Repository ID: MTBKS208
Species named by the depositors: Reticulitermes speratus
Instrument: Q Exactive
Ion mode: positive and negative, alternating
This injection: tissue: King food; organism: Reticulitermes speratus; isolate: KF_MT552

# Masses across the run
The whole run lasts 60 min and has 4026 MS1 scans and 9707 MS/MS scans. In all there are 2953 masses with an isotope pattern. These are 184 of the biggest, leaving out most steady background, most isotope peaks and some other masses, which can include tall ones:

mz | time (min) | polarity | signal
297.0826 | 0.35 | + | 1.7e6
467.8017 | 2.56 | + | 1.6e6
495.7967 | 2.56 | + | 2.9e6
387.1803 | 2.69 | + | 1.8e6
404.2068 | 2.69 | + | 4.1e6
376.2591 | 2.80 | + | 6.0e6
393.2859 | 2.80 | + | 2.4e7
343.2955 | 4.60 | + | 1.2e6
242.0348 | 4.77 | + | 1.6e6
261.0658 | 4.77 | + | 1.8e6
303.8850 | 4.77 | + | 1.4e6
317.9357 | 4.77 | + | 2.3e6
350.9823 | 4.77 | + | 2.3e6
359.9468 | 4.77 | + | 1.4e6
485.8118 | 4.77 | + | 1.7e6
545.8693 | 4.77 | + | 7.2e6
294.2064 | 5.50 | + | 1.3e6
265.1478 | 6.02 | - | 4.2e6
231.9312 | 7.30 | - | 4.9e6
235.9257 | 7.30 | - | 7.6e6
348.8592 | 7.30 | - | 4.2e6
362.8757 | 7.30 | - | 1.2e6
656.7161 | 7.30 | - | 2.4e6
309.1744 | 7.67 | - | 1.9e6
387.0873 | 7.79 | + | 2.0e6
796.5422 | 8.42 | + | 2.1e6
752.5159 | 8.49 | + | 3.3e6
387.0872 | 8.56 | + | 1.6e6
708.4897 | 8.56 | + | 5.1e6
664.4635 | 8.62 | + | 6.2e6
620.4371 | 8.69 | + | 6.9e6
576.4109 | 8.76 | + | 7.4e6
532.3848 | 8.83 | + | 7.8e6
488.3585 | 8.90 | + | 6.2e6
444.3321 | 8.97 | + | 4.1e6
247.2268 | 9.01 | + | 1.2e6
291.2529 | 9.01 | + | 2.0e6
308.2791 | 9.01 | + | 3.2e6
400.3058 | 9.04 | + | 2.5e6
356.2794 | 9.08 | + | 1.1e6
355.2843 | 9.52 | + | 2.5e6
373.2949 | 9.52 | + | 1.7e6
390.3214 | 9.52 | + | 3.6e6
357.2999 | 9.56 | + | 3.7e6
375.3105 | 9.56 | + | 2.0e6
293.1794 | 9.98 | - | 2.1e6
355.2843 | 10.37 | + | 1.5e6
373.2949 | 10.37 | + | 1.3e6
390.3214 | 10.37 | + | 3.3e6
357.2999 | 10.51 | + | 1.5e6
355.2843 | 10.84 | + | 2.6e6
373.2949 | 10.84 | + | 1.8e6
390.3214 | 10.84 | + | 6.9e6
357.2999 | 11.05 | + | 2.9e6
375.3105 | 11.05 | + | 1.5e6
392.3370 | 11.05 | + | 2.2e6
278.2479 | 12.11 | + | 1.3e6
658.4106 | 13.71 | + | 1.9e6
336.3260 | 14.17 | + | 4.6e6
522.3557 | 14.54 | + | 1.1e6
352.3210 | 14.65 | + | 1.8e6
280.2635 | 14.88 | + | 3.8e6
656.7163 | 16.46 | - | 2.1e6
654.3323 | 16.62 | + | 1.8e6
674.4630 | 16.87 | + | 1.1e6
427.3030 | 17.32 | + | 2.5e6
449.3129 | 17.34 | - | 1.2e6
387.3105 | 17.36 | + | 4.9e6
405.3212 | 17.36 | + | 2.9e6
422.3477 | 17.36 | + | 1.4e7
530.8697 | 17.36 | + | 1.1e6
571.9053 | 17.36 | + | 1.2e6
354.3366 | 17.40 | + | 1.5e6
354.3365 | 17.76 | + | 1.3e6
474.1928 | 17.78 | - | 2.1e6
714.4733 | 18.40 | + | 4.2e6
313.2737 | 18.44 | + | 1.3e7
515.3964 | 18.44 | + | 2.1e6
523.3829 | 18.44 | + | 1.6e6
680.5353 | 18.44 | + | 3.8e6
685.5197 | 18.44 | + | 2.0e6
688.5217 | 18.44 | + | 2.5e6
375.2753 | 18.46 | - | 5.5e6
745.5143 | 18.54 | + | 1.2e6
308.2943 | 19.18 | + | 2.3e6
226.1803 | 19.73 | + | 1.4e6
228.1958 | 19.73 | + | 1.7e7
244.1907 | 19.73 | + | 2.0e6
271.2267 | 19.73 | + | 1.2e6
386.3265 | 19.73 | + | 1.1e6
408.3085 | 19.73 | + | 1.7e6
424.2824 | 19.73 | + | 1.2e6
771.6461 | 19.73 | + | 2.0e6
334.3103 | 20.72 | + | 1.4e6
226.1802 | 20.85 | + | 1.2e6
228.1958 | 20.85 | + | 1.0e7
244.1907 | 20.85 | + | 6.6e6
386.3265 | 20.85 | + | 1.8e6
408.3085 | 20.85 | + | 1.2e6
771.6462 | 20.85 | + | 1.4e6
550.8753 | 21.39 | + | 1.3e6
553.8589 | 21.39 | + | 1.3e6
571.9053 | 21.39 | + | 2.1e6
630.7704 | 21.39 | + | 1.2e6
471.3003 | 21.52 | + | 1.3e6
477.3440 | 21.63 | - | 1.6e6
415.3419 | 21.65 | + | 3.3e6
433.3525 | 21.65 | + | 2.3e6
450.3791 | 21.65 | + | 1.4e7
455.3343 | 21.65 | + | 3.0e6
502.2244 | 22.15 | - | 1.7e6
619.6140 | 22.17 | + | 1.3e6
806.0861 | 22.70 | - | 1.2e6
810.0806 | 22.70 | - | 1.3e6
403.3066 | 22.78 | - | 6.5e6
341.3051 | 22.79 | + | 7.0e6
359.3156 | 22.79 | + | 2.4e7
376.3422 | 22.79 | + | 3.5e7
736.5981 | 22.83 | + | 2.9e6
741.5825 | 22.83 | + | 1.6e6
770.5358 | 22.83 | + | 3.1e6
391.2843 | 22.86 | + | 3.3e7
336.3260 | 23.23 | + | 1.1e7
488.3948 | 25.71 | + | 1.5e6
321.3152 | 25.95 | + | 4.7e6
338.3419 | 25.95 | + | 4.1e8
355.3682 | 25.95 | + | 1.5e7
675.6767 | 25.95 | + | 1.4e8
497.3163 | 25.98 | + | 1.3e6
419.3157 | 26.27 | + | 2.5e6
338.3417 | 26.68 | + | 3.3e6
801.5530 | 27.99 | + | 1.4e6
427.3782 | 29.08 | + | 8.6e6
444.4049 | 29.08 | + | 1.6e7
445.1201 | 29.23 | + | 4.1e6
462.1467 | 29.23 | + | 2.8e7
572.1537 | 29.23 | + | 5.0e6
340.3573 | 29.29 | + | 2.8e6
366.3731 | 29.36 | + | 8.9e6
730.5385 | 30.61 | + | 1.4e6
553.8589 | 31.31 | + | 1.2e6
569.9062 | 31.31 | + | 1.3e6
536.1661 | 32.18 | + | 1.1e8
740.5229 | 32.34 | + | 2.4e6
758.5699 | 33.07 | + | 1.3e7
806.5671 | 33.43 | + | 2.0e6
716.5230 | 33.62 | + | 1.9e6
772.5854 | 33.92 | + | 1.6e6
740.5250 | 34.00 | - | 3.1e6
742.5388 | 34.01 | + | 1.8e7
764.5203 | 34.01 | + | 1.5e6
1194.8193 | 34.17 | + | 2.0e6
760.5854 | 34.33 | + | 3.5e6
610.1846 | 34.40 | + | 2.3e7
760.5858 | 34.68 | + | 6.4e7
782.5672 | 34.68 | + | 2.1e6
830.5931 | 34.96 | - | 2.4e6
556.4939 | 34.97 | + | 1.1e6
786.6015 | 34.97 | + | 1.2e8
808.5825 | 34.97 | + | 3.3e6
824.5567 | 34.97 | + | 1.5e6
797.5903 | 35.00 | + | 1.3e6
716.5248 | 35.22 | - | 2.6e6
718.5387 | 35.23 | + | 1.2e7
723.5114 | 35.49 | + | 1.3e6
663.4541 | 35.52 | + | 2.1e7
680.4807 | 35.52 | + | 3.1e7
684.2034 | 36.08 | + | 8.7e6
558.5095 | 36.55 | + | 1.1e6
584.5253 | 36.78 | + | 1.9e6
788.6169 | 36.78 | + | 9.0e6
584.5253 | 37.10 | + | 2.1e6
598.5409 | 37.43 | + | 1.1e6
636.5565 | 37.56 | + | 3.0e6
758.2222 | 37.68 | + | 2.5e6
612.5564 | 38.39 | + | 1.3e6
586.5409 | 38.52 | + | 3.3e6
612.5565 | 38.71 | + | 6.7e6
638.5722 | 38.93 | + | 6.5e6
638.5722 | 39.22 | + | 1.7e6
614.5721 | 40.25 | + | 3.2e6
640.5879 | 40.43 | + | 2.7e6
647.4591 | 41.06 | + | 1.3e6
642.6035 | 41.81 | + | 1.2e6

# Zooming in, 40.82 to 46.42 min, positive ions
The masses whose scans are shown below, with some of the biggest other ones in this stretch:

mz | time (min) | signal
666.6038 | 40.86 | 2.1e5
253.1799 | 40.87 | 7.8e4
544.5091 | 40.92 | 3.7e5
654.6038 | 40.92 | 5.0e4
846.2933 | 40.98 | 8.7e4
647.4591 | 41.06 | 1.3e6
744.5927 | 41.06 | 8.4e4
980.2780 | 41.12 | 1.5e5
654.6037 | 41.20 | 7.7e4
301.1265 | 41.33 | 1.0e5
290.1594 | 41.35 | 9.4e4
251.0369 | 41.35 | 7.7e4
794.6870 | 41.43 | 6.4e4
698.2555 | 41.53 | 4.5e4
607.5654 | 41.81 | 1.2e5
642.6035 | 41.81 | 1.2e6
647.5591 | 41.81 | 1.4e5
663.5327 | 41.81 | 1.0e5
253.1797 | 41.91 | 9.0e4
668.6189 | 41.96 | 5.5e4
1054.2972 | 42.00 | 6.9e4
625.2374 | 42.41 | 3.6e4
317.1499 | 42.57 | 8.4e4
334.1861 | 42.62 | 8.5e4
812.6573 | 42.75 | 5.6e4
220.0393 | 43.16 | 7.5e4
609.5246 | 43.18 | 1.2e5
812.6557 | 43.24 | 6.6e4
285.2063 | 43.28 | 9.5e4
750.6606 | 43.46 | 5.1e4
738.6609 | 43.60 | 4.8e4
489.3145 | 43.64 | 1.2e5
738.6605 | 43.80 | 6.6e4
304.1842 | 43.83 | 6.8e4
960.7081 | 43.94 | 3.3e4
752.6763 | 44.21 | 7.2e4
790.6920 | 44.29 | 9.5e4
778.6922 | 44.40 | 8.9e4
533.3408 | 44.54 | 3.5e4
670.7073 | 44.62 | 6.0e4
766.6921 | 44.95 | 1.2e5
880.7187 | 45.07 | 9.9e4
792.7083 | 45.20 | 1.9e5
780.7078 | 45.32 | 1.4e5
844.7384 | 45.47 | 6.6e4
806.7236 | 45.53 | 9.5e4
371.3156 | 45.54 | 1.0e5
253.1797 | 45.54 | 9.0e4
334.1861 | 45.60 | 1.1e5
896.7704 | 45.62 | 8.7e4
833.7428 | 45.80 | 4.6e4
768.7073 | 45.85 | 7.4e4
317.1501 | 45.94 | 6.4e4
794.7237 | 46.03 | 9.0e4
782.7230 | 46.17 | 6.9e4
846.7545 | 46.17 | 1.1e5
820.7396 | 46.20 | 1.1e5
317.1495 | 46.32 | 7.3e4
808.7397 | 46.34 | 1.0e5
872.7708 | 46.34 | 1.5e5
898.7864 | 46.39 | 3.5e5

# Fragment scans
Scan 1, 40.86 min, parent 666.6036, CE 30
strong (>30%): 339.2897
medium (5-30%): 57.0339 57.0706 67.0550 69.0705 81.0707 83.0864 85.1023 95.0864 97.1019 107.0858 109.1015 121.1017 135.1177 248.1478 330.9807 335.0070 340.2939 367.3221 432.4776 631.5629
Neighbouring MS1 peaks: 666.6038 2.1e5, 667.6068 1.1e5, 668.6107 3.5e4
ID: C41H80NO5+; most likely C41H76O5 as [M+NH4]+. No structure assigned. Estimated probability 0.93. Class: Glycerolipids.
Peak assignments:
  367.3221: C23H43O3+
  339.2897: C21H39O3+
  135.1177: C10H15+
  121.1017: C9H13+
  109.1015: C8H13+
  107.0858: C8H11+
  97.1019: C7H13+
  95.0864: C7H11+
  85.1023: C6H13+
  83.0864: C6H11+
  81.0707: C6H9+
  69.0705: C5H9+
  67.0550: C5H7+
  57.0706: C4H9+
  57.0339: C3H5O+

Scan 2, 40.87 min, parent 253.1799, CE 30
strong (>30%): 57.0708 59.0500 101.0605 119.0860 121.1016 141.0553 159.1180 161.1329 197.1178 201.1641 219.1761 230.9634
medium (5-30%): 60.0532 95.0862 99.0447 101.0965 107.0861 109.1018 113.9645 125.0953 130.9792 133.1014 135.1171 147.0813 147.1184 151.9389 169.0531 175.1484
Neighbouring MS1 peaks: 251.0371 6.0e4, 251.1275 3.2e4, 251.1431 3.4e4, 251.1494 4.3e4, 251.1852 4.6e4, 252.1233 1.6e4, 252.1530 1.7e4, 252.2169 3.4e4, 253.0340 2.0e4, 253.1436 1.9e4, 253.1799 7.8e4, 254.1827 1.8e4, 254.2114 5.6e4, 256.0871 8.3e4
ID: C15H25O3+; most likely C15H24O3 as [M+H]+. No structure assigned. Estimated probability 0.89.
Peak assignments:
  197.1178: C11H17O3+ (loss of C4H8)
  175.1484: C13H19+ (loss of C2H6O3)
  161.1329: C12H17+ (loss of C3H8O3)
  159.1180: C12H15+
  141.0553: C7H9O3+
  135.1171: C10H15+
  133.1014: C10H13+
  121.1016: C9H13+
  119.0860: C9H11+
  109.1018: C8H13+
  107.0861: C8H11+
  101.0965: C6H13O+
  101.0605: C5H9O2+
  99.0447: C5H7O2+
  95.0862: C7H11+
  59.0500: C3H7O+
  57.0708: C4H9+

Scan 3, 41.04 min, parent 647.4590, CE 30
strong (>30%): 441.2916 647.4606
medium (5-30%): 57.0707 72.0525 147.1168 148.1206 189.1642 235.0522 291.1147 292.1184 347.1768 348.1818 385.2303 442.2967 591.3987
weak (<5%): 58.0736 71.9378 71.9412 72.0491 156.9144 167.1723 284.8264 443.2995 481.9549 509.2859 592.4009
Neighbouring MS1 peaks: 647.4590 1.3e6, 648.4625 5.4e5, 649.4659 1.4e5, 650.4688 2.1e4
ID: C42H64O3P+; most likely C42H63O3P as [M+H]+. No structure assigned. Estimated probability 0.94. Class: Benzene and substituted derivatives.
Peak assignments:
  647.4606: C42H64O3P+ precursor
  591.3987: C38H56O3P+ (loss of C4H8)
  291.1147: C16H20O3P+
  235.0522: C12H12O3P+
  189.1642: C14H21+
  147.1168: C11H15+
  57.0707: C4H9+
Structure candidates for C42H63O3P [M+H]+, most likely first:
  Irgafos 168, CC(C)(C)c1ccc(OP(Oc2ccc(C(C)(C)C)cc2C(C)(C)C)Oc2ccc(C(C)(C)C)cc2C(C)(C)C)c(C(C)(C)C)c1, p=27%
  tris(3,5-ditert-butylphenyl) phosphite, CC(C)(C)c1cc(OP(Oc2cc(C(C)(C)C)cc(C(C)(C)C)c2)Oc2cc(C(C)(C)C)cc(C(C)(C)C)c2)cc(C(C)(C)C)c1, p=6%
  none of these, p=67%

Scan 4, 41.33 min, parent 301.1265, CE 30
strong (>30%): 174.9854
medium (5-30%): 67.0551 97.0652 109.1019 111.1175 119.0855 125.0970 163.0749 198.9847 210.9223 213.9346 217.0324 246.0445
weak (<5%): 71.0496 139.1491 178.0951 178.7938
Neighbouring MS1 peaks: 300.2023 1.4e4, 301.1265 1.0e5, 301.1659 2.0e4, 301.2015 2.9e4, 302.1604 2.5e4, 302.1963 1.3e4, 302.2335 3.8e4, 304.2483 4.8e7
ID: Candidate ion formulas, none certain: C18H21O2S+, score 0.13.

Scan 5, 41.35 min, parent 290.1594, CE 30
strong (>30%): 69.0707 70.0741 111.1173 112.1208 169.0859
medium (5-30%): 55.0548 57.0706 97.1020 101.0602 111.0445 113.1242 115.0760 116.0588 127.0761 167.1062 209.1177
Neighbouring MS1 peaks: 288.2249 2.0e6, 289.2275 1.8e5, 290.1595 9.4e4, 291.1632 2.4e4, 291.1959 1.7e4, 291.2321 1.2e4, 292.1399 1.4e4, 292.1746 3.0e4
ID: Best ion formula, uncertain: C13H24NO6+. Estimated probability 0.64.
Peak assignments:
  209.1177: C12H17O3+
  169.0859: C9H13O3+
  167.1062: C10H15O2+
  127.0761: C7H11O2+
  115.0760: C6H11O2+
  111.1173: C8H15+
  111.0445: C6H7O2+
  101.0602: C5H9O2+
  97.1020: C7H13+
  69.0707: C5H9+
  57.0706: C4H9+
  55.0548: C4H7+

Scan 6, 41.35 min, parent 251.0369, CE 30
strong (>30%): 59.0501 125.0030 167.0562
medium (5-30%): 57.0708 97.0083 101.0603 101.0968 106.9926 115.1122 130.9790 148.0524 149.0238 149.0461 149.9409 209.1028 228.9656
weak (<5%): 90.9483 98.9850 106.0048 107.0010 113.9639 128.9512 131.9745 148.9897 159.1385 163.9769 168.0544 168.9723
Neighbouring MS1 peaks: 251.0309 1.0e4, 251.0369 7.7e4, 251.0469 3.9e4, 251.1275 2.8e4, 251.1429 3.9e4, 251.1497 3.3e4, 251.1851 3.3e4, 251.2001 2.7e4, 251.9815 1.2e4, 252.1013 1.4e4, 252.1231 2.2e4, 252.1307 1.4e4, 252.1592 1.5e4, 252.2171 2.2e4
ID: Not annotated. The spectrum may be mixed.

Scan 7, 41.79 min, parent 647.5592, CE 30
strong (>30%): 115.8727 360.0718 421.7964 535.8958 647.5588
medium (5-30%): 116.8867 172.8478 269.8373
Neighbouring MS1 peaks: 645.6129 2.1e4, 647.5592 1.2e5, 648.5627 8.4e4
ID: Ion formula C39H76NaO5+; adduct and structure open. Another ion of the same compound would help confirm this. Some main peaks are unassigned, so the spectrum may be mixed.

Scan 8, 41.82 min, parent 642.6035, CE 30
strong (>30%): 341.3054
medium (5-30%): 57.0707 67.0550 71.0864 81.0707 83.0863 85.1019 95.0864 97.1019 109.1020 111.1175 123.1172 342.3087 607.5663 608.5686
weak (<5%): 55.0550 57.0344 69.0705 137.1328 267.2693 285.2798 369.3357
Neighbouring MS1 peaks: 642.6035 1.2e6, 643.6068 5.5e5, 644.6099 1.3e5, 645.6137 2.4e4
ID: Appears at about the same time as scan 7, and together they fit one molecule, C39H76O5, as [M+Na]+ there and [M+NH4]+ here. Level 3: DG 18:0_18:0 | C39H76O5 | [M+NH4]+.
Peak assignments:
  607.5663: C39H75O4+ (loss of H2O + NH3)
  341.3054: C21H41O3+
  123.1172: C9H15+
  111.1175: C8H15+
  109.1020: C8H13+
  97.1019: C7H13+
  95.0864: C7H11+
  85.1019: C6H13+
  83.0863: C6H11+
  81.0707: C6H9+
  71.0864: C5H11+
  67.0550: C5H7+
  57.0707: C4H9+

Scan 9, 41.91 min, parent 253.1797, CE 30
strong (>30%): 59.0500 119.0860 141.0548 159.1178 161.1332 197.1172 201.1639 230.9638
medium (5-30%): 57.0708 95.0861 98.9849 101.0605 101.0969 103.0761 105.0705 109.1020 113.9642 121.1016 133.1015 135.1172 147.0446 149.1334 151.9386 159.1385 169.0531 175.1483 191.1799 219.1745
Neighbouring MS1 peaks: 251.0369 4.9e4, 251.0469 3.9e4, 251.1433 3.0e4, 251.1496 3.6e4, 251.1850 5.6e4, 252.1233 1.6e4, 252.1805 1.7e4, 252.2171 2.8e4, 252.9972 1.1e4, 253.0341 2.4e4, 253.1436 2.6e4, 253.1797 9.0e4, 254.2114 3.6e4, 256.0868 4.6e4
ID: C15H25O3+; most likely C15H24O3 as [M+H]+. No structure assigned. Estimated probability 0.89.
Peak assignments:
  197.1172: C11H17O3+ (loss of C4H8)
  191.1799: C14H23+ (loss of CH2O3)
  175.1483: C13H19+ (loss of C2H6O3)
  161.1332: C12H17+ (loss of C3H8O3)
  159.1385: C9H19O2+ (loss of C6H6O)
  159.1178: C12H15+
  149.1334: C11H17+
  141.0548: C7H9O3+
  135.1172: C10H15+
  133.1015: C10H13+
  121.1016: C9H13+
  119.0860: C9H11+
  109.1020: C8H13+
  105.0705: C8H9+
  103.0761: C5H11O2+
  101.0969: C6H13O+
  101.0605: C5H9O2+
  95.0861: C7H11+
  59.0500: C3H7O+
  57.0708: C4H9+

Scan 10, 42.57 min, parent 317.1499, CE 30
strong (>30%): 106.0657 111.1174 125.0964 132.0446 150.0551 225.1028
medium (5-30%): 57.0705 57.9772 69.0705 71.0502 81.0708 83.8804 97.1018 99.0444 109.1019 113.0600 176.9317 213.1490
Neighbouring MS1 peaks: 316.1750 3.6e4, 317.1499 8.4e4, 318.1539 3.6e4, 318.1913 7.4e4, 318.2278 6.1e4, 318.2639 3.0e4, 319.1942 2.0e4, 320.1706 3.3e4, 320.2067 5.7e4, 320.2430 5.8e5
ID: Best formula C17H20N2O4 as [M+H]+; not identified further.
Peak assignments:
  225.1028: C14H13N2O+ (loss of C3H8O3)
  150.0551: C8H8NO2+
  132.0446: C8H6NO+
  125.0964: C8H13O+
  113.0600: C6H9O2+
  111.1174: C8H15+
  109.1019: C8H13+
  106.0657: C7H8N+
  99.0444: C5H7O2+
  97.1018: C7H13+
  81.0708: C6H9+
  71.0502: C4H7O+
  69.0705: C5H9+
  57.0705: C4H9+

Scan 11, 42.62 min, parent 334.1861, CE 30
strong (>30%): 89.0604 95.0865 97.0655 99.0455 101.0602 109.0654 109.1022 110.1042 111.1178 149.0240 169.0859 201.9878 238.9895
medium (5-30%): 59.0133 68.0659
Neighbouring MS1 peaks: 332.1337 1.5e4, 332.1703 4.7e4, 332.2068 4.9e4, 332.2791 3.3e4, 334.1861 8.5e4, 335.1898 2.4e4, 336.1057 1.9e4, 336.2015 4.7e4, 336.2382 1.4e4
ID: Best ion formula, uncertain: C15H28NO7+. This spectrum alone may not be enough to confirm it. Estimated probability 0.80.
Peak assignments:
  169.0859: C9H13O3+
  149.0240: C8H5O3+
  111.1178: C8H15+
  109.1022: C8H13+
  109.0654: C7H9O+
  101.0602: C5H9O2+
  97.0655: C6H9O+
  95.0865: C7H11+
  89.0604: C4H9O2+
  59.0133: C2H3O2+

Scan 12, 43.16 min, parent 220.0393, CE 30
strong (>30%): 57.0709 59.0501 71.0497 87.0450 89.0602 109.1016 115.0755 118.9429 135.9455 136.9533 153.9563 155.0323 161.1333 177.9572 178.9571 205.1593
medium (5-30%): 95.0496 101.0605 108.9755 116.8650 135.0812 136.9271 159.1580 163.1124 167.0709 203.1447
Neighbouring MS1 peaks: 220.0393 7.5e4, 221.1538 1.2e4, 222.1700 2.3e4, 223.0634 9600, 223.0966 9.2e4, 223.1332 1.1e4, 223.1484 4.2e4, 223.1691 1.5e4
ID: Likely iron adduct ion: FeC7H16O4+. Estimated probability 0.72.

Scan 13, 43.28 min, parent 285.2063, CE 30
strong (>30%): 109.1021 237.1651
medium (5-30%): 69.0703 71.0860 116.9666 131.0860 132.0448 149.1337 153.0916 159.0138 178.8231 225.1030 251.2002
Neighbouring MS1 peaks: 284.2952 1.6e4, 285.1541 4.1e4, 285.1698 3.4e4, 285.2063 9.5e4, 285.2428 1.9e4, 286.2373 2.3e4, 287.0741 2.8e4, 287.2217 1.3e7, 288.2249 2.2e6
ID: Not annotated. The spectrum may be mixed.

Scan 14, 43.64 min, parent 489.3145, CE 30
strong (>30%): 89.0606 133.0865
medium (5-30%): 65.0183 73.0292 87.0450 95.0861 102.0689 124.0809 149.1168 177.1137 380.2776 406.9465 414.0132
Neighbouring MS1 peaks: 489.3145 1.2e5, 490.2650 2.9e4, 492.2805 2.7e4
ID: No annotation.

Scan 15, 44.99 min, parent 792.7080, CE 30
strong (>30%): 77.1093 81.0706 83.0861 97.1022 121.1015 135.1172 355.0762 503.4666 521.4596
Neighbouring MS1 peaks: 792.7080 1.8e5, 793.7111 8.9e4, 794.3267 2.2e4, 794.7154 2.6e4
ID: C49H94NO6+; most likely C49H90O6 as [M+NH4]+. No structure assigned. Estimated probability 0.99. Class: Glycerolipids.
Peak assignments:
  135.1172: C10H15+
  121.1015: C9H13+
  97.1022: C7H13+
  83.0861: C6H11+
  81.0706: C6H9+

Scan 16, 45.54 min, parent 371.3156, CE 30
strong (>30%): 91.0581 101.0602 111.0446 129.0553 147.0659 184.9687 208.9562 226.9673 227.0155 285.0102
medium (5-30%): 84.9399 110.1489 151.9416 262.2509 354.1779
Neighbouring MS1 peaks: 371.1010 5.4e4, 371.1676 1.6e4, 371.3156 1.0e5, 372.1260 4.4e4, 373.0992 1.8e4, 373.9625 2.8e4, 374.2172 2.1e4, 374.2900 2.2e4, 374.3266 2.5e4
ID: Best ion formula, uncertain: C22H43O4+. This spectrum alone may not be enough to confirm it. Some main peaks are unassigned, so the spectrum may be mixed.

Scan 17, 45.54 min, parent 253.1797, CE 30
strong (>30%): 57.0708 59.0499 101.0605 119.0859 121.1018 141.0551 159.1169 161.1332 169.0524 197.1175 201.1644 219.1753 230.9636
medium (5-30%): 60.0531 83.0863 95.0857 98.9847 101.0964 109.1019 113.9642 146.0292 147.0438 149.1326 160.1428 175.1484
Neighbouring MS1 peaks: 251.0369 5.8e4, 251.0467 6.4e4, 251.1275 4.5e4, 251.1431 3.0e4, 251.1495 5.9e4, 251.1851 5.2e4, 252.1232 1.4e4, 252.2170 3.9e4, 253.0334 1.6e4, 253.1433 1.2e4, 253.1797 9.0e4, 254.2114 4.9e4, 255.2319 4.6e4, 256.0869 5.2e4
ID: C15H25O3+; most likely C15H24O3 as [M+H]+. No structure assigned. Estimated probability 0.89.
Peak assignments:
  197.1175: C11H17O3+ (loss of C4H8)
  175.1484: C13H19+ (loss of C2H6O3)
  161.1332: C12H17+ (loss of C3H8O3)
  159.1169: C12H15+
  149.1326: C11H17+
  141.0551: C7H9O3+
  121.1018: C9H13+
  119.0859: C9H11+
  109.1019: C8H13+
  101.0964: C6H13O+
  101.0605: C5H9O2+
  95.0857: C7H11+
  83.0863: C6H11+
  59.0499: C3H7O+
  57.0708: C4H9+

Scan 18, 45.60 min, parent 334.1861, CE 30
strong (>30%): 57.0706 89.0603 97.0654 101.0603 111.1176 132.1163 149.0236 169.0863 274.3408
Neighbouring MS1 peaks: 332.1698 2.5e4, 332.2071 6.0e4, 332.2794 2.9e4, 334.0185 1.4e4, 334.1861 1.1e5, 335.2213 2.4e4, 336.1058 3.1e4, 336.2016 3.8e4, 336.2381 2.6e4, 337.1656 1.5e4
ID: Best ion formula, uncertain: C15H28NO7+. This spectrum alone may not be enough to confirm it. Estimated probability 0.79.
Peak assignments:
  169.0863: C9H13O3+
  149.0236: C8H5O3+
  111.1176: C8H15+
  101.0603: C5H9O2+
  97.0654: C6H9O+
  89.0603: C4H9O2+
  57.0706: C4H9+

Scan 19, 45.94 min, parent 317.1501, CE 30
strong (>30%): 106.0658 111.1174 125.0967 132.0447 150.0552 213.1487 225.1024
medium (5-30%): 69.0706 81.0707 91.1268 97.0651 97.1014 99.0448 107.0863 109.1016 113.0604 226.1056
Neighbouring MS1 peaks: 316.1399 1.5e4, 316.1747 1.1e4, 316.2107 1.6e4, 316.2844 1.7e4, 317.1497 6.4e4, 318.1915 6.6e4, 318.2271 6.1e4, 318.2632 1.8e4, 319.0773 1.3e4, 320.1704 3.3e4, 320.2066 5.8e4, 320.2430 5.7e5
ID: Candidate ion formulas, none certain: C17H21N2O4+, score 0.73. Top candidate: [M+H]+ of C17H20N2O4. Assuming C17H21N2O4+: assigned product ions: 225.1024 C14H13N2O+, 150.0552 C8H8NO2+, 132.0447 C8H6NO+, 125.0967 C8H13O+, 113.0604 C6H9O2+, 111.1174 C8H15+, 109.1016 C8H13+, 107.0863 C8H11+, 106.0658 C7H8N+, 99.0448 C5H7O2+, 97.1014 C7H13+, 97.0651 C6H9O+, 81.0707 C6H9+, 69.0706 C5H9+.

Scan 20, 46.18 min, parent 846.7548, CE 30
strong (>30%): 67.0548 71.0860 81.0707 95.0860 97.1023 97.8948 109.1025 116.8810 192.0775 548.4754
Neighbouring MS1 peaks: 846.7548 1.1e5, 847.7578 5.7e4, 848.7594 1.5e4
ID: Best ion formula, uncertain: C53H100NO6+. Estimated probability 0.80.
Peak assignments:
  97.1023: C7H13+
  95.0860: C7H11+
  81.0707: C6H9+
  71.0860: C5H11+
  67.0548: C5H7+

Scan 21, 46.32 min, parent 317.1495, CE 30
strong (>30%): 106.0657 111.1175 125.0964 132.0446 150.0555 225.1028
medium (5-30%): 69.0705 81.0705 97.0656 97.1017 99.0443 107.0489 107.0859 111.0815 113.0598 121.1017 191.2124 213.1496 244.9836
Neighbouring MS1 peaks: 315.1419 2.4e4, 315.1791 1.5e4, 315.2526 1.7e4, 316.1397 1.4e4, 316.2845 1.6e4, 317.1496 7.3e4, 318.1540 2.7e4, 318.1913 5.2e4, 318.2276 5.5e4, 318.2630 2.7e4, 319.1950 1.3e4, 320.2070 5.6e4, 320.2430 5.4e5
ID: Formula C17H20N2O4 ([M+H]+), rings plus double bonds: 9. No structure assigned.
Peak assignments:
  225.1028: C14H13N2O+ (loss of C3H8O3)
  150.0555: C8H8NO2+
  132.0446: C8H6NO+
  125.0964: C8H13O+
  121.1017: C9H13+
  113.0598: C6H9O2+
  111.1175: C8H15+
  111.0815: C7H11O+
  107.0859: C8H11+
  107.0489: C7H7O+
  106.0657: C7H8N+
  99.0443: C5H7O2+
  97.1017: C7H13+
  97.0656: C6H9O+
  81.0705: C6H9+
  69.0705: C5H9+

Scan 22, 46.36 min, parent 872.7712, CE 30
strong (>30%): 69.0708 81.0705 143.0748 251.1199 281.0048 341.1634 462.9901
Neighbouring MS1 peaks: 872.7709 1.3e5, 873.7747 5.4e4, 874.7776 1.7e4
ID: Best ion formula, uncertain: C55H102NO6+. Some main peaks are unassigned, so the spectrum may be mixed.

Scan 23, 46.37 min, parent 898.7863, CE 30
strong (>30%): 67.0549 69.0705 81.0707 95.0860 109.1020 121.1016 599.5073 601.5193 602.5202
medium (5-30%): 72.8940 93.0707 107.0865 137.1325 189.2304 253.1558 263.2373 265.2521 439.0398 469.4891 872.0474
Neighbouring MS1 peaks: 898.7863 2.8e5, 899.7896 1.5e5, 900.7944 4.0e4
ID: Lipid: TG 54:5 (C57H100O6, [M+NH4]+).
Peak assignments:
  601.5193: C39H69O4+
  263.2373: C18H31O+
  137.1325: C10H17+
  121.1016: C9H13+
  109.1020: C8H13+
  107.0865: C8H11+
  95.0860: C7H11+
  93.0707: C7H9+
  81.0707: C6H9+
  69.0705: C5H9+
  67.0549: C5H7+

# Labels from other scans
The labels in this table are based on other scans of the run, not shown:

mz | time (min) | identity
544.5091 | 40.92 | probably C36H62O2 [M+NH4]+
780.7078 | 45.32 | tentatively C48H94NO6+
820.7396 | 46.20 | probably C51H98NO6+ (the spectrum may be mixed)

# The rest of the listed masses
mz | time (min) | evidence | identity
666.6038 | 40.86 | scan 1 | probably C41H76O5 [M+NH4]+
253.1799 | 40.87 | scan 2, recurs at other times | probably C15H24O3 [M+H]+ (perhaps background, or a peak's tail)
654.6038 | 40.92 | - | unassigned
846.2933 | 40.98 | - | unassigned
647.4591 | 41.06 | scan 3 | probably C42H63O3P [M+H]+
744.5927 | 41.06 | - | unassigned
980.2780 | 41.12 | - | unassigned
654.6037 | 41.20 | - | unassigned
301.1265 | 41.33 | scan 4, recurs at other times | unassigned (perhaps background, or a peak's tail)
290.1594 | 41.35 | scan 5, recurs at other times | tentatively C13H24NO6+ (perhaps background, or a peak's tail)
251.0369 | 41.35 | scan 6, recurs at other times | unassigned (perhaps background, or a peak's tail)
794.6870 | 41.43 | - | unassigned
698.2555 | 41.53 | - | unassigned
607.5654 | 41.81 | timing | probably [M+H-H2O]+ of the molecule that gives 642.6035 (DG 18:0_18:0)
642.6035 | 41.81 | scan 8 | DG 18:0_18:0, C39H76O5 [M+NH4]+
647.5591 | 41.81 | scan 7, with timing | probably [M+Na]+ of the molecule that gives 642.6035 (DG 18:0_18:0)
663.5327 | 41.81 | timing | probably [M+K]+ of the molecule that gives 642.6035 (DG 18:0_18:0)
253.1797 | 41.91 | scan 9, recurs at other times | probably C15H24O3 [M+H]+ (perhaps background, or a peak's tail)
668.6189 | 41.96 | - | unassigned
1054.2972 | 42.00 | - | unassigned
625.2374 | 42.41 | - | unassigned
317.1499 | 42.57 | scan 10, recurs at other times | probably C17H20N2O4 [M+H]+ (perhaps background, or a peak's tail)
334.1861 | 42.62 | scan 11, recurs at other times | tentatively C15H28NO7+ (perhaps background, or a peak's tail)
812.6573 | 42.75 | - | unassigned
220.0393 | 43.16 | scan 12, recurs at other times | probably an iron adduct ion (perhaps background, or a peak's tail)
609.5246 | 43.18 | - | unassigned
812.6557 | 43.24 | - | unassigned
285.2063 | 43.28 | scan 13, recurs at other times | unassigned (perhaps background, or a peak's tail)
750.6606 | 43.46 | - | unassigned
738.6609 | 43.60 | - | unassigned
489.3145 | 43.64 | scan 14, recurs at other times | unassigned (perhaps background, or a peak's tail)
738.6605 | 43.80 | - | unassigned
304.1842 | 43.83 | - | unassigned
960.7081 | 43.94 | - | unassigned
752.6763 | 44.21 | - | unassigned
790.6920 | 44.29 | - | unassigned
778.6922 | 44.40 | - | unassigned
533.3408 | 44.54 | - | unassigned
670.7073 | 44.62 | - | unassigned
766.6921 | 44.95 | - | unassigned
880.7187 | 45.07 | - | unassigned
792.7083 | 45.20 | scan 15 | probably C49H90O6 [M+NH4]+
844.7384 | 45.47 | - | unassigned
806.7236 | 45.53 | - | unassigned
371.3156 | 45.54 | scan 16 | tentatively C22H43O4+ (the spectrum may be mixed)
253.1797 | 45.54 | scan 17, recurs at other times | probably C15H24O3 [M+H]+ (perhaps background, or a peak's tail)
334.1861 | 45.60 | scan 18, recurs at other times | tentatively C15H28NO7+ (perhaps background, or a peak's tail)
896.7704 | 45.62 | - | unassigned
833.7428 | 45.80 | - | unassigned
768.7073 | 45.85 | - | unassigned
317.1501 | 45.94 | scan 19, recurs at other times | unassigned (perhaps background, or a peak's tail)
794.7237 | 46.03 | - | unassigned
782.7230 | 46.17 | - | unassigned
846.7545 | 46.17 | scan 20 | tentatively C53H100NO6+
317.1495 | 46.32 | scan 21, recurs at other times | probably C17H20N2O4 [M+H]+ (perhaps background, or a peak's tail)
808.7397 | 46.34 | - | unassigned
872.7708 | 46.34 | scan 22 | tentatively C55H102NO6+ (the spectrum may be mixed)
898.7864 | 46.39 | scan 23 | TG 54:5, C57H100O6 [M+NH4]+

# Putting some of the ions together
- At 41.81 min, 4 masses probably come from one molecule, DG 18:0_18:0 (C39H76O5): 642.6035 [M+NH4]+, 647.5591 [M+Na]+, 663.5327 [M+K]+ and 607.5654 [M+H-H2O]+.